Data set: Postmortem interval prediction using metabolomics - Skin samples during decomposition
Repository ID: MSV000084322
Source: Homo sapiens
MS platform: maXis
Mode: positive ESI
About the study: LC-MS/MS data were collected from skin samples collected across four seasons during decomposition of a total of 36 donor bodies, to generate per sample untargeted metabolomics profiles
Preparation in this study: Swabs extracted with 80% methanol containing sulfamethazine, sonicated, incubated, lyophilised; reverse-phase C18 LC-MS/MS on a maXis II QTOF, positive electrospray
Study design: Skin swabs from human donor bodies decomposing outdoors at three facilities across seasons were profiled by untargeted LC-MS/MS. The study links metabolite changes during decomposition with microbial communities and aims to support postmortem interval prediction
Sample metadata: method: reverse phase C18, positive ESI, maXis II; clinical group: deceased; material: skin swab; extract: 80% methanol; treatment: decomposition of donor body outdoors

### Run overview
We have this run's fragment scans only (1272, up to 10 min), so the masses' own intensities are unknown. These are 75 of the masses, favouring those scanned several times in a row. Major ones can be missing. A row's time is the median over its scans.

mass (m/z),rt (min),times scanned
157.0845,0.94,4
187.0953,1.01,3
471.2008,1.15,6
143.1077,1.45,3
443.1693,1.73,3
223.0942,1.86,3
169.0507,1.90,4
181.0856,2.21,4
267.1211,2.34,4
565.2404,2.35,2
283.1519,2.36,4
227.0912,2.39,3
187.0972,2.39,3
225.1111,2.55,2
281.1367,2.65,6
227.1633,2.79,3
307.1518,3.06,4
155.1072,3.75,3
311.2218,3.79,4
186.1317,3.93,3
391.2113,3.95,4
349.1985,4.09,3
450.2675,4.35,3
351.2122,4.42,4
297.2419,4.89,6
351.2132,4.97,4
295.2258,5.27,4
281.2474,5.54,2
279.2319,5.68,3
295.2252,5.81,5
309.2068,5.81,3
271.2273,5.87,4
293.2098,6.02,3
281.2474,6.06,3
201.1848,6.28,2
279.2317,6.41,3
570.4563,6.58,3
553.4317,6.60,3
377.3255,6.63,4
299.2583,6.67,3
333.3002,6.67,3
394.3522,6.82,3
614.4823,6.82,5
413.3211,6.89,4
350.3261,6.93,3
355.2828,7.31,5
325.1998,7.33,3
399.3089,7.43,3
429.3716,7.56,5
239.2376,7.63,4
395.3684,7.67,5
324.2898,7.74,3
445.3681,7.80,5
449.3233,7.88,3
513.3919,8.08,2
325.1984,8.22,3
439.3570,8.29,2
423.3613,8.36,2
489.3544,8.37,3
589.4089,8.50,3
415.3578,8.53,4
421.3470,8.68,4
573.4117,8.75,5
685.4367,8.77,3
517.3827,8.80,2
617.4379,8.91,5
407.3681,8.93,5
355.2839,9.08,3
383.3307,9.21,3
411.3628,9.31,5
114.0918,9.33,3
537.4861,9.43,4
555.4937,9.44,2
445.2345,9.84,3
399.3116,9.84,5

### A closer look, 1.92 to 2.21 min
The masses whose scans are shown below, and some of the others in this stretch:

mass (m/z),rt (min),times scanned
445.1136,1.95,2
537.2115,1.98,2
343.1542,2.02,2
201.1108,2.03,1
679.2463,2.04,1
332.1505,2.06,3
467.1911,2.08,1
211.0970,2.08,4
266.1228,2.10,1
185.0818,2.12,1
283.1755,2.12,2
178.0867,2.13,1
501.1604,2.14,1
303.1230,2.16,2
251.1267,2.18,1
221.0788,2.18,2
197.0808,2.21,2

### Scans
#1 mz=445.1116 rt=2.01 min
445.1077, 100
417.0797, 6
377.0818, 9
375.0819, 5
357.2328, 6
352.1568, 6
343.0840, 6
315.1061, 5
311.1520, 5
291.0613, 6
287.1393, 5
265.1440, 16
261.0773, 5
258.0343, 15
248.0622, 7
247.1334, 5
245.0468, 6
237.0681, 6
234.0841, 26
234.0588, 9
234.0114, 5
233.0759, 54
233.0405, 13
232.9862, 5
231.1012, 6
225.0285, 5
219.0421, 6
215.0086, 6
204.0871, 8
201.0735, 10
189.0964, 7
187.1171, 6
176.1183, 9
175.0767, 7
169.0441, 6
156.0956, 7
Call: Tentative composition C20H22NaO10+. This ion alone may not settle the call. Estimated probability 0.78.
Peaks: 445.1077 C20H22NaO10+ precursor | 417.0797 C18H18NaO10+ loss of C2H4 | 377.0818 C16H18NaO9+ loss of C4H4O | 343.0840 C18H15O7+ | 291.0613 C16H12NaO4+ | 261.0773 C14H13O5+ | 245.0468 C13H9O5+ | 201.0735 C7H14NaO5+ | 175.0767 C11H11O2+

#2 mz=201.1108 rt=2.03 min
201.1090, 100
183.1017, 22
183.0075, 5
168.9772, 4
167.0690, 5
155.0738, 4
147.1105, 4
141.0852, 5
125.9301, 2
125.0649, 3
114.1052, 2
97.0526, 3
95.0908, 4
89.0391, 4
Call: Losses from the precursor: H2O to 183.1017. Tentative formulas, best first: C10H17O4+ 0.77. Top candidate: [M+H]+ of C10H16O4. Under C10H17O4+: fragment formulas: 183.1017 C10H15O3+, 167.0690 C9H11O3+, 89.0391 C7H5+.

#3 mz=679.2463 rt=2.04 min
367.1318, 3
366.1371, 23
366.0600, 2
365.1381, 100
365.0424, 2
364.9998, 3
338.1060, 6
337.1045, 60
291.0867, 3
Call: Tentative composition C35H35N8O5S+. This scan alone may not settle the call. Estimated probability 0.63.
Possible structures for C35H34N8O5S [M+H]+ (probability): [C-]#[N+]C(=Cc1cc2c(s1)-c1ccc(N(C)CCOC(=O)NCc3ccc(COc4nc(N)nc5nc[nH]c45)cc3)cc1C2(C)C)C(=O)OC, p=21% | COC(=O)C(C#N)=Cc1cc2c(s1)-c1ccc(N(C)CCOC(=O)NCc3ccc(COc4nc(N)nc5nc[nH]c45)cc3)cc1C2(C)C, p=6% | something else, p=73%

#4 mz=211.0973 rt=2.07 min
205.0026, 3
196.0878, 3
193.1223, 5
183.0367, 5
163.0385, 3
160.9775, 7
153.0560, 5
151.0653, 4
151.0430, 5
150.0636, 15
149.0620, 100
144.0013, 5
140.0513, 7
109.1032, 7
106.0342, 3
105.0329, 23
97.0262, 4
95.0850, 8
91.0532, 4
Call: Ion formula C11H15O4+; adduct and structure open. This scan alone may not settle the call. Some main peaks are unassigned, so the spectrum may be mixed.

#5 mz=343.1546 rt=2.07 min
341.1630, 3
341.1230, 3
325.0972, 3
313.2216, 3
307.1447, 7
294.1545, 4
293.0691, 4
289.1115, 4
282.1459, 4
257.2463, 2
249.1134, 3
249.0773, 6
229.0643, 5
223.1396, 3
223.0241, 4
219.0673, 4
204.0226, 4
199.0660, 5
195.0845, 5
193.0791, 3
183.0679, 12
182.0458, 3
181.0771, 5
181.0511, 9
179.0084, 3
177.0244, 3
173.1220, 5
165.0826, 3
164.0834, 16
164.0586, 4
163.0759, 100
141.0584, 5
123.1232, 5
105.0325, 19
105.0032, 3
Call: Tentatively Di(propylene glycol) dibenzoate, CC(COCC(C)OC(=O)c1ccccc1)OC(=O)c1ccccc1 (C20H22O5, [M+H]+). Estimated probability 0.61.
Possible structures for C20H22O5 [M+H]+ (probability): Di(propylene glycol) dibenzoate, CC(COCC(C)OC(=O)c1ccccc1)OC(=O)c1ccccc1, p=61% | 2-(2-benzoyloxypropoxy)propyl benzoate, CC(COC(=O)c1ccccc1)OCC(C)OC(=O)c1ccccc1, p=9% | 3-(3-benzoyloxypropoxy)propyl benzoate, O=C(OCCCOCCCOC(=O)c1ccccc1)c1ccccc1, p=6% | something else, p=24%
Peaks: 249.0773 C13H13O5+ loss of C7H10 | 229.0643 C17H9O+ | 181.0511 C9H9O4+ | 163.0759 C10H11O2+ | 105.0325 C7H5O+

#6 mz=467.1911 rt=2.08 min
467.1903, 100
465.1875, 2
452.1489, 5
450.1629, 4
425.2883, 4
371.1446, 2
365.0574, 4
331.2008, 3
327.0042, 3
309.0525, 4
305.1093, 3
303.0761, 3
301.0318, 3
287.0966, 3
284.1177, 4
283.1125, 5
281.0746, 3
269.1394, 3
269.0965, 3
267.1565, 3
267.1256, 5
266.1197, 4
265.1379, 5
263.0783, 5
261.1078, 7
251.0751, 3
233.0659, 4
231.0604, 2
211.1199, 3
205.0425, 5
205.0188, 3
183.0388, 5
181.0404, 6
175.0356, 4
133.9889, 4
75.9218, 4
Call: Losses from the precursor: NH3 to 450.1629. Tentative formulas, best first: C24H27N4O6+ 0.60. Top candidate: [M+H]+ of C24H26N4O6. Under C24H27N4O6+: peaks explained: 450.1629 C24H24N3O6+, 305.1093 C22H13N2+, 303.0761 C18H11N2O3+, 287.0966 C10H15N4O6+, 284.1177 C19H14N3+, 283.1125 C21H15O+, 281.0746 C12H13N2O6+, 269.0965 C20H13O+, 266.1197 C17H16NO2+, 263.0783 C11H11N4O4+, 261.1078 C10H17N2O6+, 251.0751 C10H11N4O4+, 233.0659 C10H9N4O3+, 231.0604 C8H11N2O6+, 205.0188 C4H5N4O6+, 183.0388 C7H7N2O4+, 175.0356 C5H7N2O5+.

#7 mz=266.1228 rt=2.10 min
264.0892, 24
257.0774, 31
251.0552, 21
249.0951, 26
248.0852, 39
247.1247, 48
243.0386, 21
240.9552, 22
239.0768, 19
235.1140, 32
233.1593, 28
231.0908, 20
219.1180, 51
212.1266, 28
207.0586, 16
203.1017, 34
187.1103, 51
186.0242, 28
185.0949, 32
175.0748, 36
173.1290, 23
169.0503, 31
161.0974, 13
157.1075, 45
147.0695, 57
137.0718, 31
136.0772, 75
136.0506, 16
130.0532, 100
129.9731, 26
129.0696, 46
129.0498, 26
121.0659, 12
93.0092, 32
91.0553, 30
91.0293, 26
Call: Losses from the precursor: NH3 to 249.0951.

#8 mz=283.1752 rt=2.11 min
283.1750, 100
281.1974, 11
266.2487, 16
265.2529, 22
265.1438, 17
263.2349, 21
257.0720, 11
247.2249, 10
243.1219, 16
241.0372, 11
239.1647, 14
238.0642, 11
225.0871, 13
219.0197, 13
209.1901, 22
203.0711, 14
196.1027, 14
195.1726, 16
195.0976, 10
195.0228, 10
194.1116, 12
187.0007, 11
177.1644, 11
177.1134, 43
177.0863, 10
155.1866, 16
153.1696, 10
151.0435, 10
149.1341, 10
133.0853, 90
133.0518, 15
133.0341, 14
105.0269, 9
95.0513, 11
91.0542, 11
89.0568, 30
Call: Tentatively Hexaethylene glycol, OCCOCCOCCOCCOCCOCCO (C12H26O7, [M+H]+). Some main peaks are unassigned, so the spectrum may be mixed.

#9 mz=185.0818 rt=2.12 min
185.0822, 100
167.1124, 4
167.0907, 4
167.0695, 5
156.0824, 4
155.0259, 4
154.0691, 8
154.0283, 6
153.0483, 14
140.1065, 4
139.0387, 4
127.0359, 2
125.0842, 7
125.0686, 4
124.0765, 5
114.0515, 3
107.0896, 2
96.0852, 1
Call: Ion formula C9H13O4+; adduct and structure open. This scan alone may not settle the call.

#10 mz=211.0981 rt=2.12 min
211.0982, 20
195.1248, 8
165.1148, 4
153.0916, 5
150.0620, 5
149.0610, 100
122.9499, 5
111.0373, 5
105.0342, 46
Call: [M+H]+ of C11H14O4, probably 2-(2-Hydroxyethoxy)ethyl benzoate, O=C(OCCOCCO)c1ccccc1. Estimated probability 0.74.
Possible structures for C11H14O4 [M+H]+ (probability): 2-(2-Hydroxyethoxy)ethyl benzoate, O=C(OCCOCCO)c1ccccc1, p=74% | something else, p=26%
Peaks: 211.0982 C11H15O4+ precursor | 153.0916 C9H13O2+ loss of C2H2O2 | 149.0610 C9H9O2+ loss of C2H6O2 | 105.0342 C7H5O+ benzoyl

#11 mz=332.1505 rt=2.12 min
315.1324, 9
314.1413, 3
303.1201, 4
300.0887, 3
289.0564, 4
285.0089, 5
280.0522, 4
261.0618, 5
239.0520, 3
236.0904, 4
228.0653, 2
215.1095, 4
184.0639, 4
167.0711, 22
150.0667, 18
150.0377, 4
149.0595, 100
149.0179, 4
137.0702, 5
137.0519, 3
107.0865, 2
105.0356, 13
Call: Ion formula C18H22NO5+; adduct and structure open. This scan alone may not settle the call. Estimated probability 0.95.
Peaks: 167.0711 C9H11O3+ | 149.0595 C9H9O2+

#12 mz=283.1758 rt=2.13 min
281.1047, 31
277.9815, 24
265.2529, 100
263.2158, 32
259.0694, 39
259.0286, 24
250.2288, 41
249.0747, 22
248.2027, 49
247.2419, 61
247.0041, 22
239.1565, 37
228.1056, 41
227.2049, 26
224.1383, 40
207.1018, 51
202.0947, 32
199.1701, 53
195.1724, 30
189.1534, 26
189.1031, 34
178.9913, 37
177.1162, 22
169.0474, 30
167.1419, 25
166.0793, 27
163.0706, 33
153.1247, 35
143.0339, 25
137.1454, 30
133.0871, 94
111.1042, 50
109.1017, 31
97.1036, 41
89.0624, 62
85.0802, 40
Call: Ion formula C12H27O7+; adduct and structure open. This scan alone may not settle the call. Some main peaks are unassigned, so the spectrum may be mixed.

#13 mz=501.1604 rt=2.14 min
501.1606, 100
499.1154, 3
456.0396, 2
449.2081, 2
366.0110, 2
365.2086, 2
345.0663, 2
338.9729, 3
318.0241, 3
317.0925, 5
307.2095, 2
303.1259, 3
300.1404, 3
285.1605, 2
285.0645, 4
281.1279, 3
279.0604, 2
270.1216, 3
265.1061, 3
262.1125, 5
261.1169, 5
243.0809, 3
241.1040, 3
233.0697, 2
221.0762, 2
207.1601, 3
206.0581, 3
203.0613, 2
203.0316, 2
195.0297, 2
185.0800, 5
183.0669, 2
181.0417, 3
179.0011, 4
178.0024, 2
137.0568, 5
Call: Tentative composition C20H30NaO13+. This ion alone may not settle the call. Estimated probability 0.67.
Peaks: 501.1606 C20H30NaO13+ precursor | 221.0762 C10H14NaO4+ | 207.1601 C10H23O4+ | 203.0316 C9H8NaO4+ | 195.0297 C9H7O5+ | 183.0669 C9H11O4+ | 137.0568 C6H10NaO2+

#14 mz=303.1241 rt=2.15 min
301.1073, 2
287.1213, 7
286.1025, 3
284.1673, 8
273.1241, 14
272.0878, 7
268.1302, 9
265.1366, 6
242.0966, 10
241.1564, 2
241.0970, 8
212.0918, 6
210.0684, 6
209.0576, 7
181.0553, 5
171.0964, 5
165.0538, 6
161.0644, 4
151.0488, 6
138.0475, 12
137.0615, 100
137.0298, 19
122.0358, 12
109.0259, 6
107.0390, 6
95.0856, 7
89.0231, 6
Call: C17H19O5+; most likely C17H18O5 as [M+H]+. No structure assigned. This scan alone may not settle the call. Estimated probability 0.78.
Peaks: 209.0576 C14H9O2+ | 165.0538 C9H9O3+ | 137.0615 C8H9O2+ | 95.0856 C7H11+ | 89.0231 C3H5O3+

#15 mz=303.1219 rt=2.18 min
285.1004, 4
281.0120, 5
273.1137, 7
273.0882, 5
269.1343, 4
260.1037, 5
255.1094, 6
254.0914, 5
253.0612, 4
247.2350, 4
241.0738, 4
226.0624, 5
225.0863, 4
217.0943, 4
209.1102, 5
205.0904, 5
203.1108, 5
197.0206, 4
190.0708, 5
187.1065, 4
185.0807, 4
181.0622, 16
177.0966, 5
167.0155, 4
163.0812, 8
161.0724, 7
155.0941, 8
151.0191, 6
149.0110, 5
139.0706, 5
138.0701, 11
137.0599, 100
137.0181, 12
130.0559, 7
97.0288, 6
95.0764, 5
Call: Tentative composition C17H19O5+. Estimated probability 0.57.
Peaks: 273.1137 C16H17O4+ loss of CH2O | 185.0807 C9H13O4+ | 137.0599 C8H9O2+ | 97.0288 C5H5O2+

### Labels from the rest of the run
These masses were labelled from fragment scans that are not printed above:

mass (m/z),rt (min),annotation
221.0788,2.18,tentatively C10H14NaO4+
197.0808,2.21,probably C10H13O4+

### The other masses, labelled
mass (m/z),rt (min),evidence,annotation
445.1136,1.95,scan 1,tentatively C20H22NaO10+
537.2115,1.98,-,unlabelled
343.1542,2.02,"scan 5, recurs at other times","tentatively Di(propylene glycol) dibenzoate, C20H22O5 [M+H]+, usually a lab contaminant (perhaps background, or a peak's tail)"
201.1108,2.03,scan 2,unlabelled
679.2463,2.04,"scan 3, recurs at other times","tentatively C35H35N8O5S+ (perhaps background, or a peak's tail)"
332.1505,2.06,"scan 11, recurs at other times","probably C18H22NO5+ (perhaps background, or a peak's tail)"
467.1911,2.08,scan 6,unlabelled
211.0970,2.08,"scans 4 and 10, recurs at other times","likely 2-(2-Hydroxyethoxy)ethyl benzoate, C11H14O4 [M+H]+, usually a lab contaminant (perhaps background, or a peak's tail)"
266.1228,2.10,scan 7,unlabelled
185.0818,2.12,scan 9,probably C9H13O4+
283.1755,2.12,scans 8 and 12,"tentatively Hexaethylene glycol, C12H26O7 [M+H]+ (the spectrum may be mixed), usually a lab contaminant"
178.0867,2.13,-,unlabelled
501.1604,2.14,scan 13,tentatively C20H30NaO13+
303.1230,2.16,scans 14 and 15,probably C17H18O5 [M+H]+
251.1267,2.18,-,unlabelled